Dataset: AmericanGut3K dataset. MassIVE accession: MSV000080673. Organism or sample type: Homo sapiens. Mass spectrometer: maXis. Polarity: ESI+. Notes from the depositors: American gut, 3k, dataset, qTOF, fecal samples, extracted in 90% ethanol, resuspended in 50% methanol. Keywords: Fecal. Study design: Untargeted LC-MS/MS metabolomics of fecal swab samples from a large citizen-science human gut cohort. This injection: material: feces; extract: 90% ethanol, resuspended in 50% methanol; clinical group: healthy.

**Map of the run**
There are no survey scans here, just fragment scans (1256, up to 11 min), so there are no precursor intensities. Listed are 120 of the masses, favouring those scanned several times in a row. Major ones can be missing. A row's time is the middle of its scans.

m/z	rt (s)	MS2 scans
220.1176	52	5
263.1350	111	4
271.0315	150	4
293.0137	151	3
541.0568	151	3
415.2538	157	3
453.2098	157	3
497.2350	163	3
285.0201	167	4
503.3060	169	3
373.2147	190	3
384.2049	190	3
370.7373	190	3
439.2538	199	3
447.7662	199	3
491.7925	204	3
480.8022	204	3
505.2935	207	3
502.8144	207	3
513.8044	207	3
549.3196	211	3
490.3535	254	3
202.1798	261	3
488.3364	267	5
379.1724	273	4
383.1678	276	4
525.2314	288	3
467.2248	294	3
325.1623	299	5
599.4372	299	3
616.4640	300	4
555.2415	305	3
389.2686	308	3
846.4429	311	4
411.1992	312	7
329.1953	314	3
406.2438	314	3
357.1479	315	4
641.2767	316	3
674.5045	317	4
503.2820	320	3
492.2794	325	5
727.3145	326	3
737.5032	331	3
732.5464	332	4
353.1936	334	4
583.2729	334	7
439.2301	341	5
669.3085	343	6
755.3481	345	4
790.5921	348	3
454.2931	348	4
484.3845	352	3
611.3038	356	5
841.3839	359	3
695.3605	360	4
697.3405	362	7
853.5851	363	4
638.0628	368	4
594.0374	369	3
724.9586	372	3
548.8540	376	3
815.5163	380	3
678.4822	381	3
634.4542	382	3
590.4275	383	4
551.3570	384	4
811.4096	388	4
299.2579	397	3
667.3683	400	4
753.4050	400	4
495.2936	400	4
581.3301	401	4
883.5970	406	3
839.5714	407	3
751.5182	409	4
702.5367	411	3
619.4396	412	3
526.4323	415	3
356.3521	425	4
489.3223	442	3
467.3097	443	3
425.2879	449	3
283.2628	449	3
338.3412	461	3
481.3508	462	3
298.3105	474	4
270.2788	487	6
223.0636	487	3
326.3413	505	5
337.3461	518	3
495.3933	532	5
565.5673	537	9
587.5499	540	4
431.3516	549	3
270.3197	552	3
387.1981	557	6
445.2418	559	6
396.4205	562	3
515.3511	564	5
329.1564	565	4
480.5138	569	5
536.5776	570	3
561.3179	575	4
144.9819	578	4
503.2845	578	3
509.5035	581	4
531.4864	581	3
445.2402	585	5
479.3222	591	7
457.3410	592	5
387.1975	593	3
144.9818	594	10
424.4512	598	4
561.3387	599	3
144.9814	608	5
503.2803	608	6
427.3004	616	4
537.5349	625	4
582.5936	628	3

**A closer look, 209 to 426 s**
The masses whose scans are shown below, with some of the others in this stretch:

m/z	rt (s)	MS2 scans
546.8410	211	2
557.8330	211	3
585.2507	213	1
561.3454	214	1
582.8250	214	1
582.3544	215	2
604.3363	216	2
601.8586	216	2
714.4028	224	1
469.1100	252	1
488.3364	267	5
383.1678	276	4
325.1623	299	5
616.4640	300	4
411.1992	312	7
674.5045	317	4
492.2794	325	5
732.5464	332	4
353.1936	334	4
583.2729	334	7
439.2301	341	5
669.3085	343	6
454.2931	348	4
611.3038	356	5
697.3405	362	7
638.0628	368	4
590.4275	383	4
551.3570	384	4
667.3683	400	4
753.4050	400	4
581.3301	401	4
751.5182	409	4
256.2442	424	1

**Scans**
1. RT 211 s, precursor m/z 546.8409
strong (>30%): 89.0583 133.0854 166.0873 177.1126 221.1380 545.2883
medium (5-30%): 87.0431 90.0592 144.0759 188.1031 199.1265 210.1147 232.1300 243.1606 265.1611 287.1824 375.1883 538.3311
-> By mass alone: 144.0759 C5H10N3O2+, 87.0431 C4H7O2+. No confident formula. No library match.

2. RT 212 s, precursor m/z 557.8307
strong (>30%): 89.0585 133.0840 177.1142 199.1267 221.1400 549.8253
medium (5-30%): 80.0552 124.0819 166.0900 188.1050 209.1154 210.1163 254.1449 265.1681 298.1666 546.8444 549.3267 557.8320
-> By mass alone: 89.0585 C4H9O2+. No confident formula. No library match.

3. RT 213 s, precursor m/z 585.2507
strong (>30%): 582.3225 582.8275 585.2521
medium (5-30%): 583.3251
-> Tentative composition C26H42NaO13+. Another ion of the same compound would help confirm this. Much of the strong signal is not assigned to this ion.

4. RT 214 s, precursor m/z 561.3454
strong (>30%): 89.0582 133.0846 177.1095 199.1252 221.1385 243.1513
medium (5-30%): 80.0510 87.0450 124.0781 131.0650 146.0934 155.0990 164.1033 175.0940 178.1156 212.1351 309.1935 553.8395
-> Tentative composition C25H53O13+. Much of the strong signal is not assigned to this ion.

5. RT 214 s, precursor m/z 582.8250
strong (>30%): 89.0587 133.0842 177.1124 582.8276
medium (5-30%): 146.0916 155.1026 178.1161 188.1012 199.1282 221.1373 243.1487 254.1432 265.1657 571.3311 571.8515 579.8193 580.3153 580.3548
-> By mass alone: 146.0916 C5H12N3O2+, 89.0587 C4H9O2+. No confident formula. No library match.

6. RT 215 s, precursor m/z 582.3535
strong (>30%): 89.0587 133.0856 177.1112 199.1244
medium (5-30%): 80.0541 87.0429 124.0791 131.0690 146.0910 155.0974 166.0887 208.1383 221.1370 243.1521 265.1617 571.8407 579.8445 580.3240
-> By mass alone: 89.0587 C4H9O2+, 87.0429 C4H7O2+. No confident formula. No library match.

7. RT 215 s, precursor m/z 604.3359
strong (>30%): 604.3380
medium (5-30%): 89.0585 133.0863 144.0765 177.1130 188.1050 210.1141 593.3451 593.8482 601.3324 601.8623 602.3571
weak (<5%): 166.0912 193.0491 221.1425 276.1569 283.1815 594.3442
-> By mass alone: 133.0863 C6H13O3+, 89.0585 C4H9O2+. No confident formula. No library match.

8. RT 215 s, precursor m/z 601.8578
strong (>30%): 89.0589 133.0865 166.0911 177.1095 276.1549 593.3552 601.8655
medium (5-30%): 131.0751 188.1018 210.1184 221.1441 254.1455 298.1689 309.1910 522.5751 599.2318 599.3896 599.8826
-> By mass alone: 133.0865 C6H13O3+, 89.0589 C4H9O2+. No confident formula. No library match.

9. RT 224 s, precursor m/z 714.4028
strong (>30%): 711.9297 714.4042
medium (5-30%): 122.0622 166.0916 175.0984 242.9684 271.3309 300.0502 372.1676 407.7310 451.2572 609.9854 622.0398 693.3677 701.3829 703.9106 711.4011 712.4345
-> Tentative composition C34H61NNaO13+. Another ion of the same compound would help confirm this.

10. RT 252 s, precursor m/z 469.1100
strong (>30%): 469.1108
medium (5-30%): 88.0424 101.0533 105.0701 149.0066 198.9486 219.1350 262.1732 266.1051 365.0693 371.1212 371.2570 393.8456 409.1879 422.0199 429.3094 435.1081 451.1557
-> Tentative composition C22H22NaO10+.

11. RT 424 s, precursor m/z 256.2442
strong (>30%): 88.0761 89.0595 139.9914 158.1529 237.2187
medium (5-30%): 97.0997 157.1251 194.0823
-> No confident formula. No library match.

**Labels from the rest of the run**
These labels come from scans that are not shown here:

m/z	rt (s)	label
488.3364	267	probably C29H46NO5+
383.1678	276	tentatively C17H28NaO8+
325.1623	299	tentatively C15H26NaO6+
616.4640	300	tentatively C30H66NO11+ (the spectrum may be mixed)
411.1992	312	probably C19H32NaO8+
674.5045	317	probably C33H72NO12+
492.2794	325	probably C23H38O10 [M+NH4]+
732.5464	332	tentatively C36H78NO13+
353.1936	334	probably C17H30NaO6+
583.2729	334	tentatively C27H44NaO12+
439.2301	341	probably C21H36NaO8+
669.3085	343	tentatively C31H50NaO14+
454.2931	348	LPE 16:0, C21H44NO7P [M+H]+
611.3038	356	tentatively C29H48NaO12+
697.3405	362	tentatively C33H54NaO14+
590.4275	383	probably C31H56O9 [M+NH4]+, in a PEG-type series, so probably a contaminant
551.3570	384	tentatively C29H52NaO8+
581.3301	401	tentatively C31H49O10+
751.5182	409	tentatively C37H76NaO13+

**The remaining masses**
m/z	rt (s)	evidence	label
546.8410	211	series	probably a PEG-type polymer or detergent, in a series with steps of C2H4O
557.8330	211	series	probably a PEG-type polymer or detergent, in a series with steps of C2H4O
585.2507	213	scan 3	tentatively C26H42NaO13+ (the spectrum may be mixed)
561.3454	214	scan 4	tentatively C25H53O13+ (the spectrum may be mixed)
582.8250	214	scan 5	no label
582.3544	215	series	probably a PEG-type polymer or detergent, in a series with steps of C2H4O
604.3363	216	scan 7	no label
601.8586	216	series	probably a PEG-type polymer or detergent, in a series with steps of C2H4O
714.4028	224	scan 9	tentatively C34H61NNaO13+
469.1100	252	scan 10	tentatively C22H22NaO10+
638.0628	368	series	probably a PEG-type polymer or detergent, in a series with steps of C2H4O
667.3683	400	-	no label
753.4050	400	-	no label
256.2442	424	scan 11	no label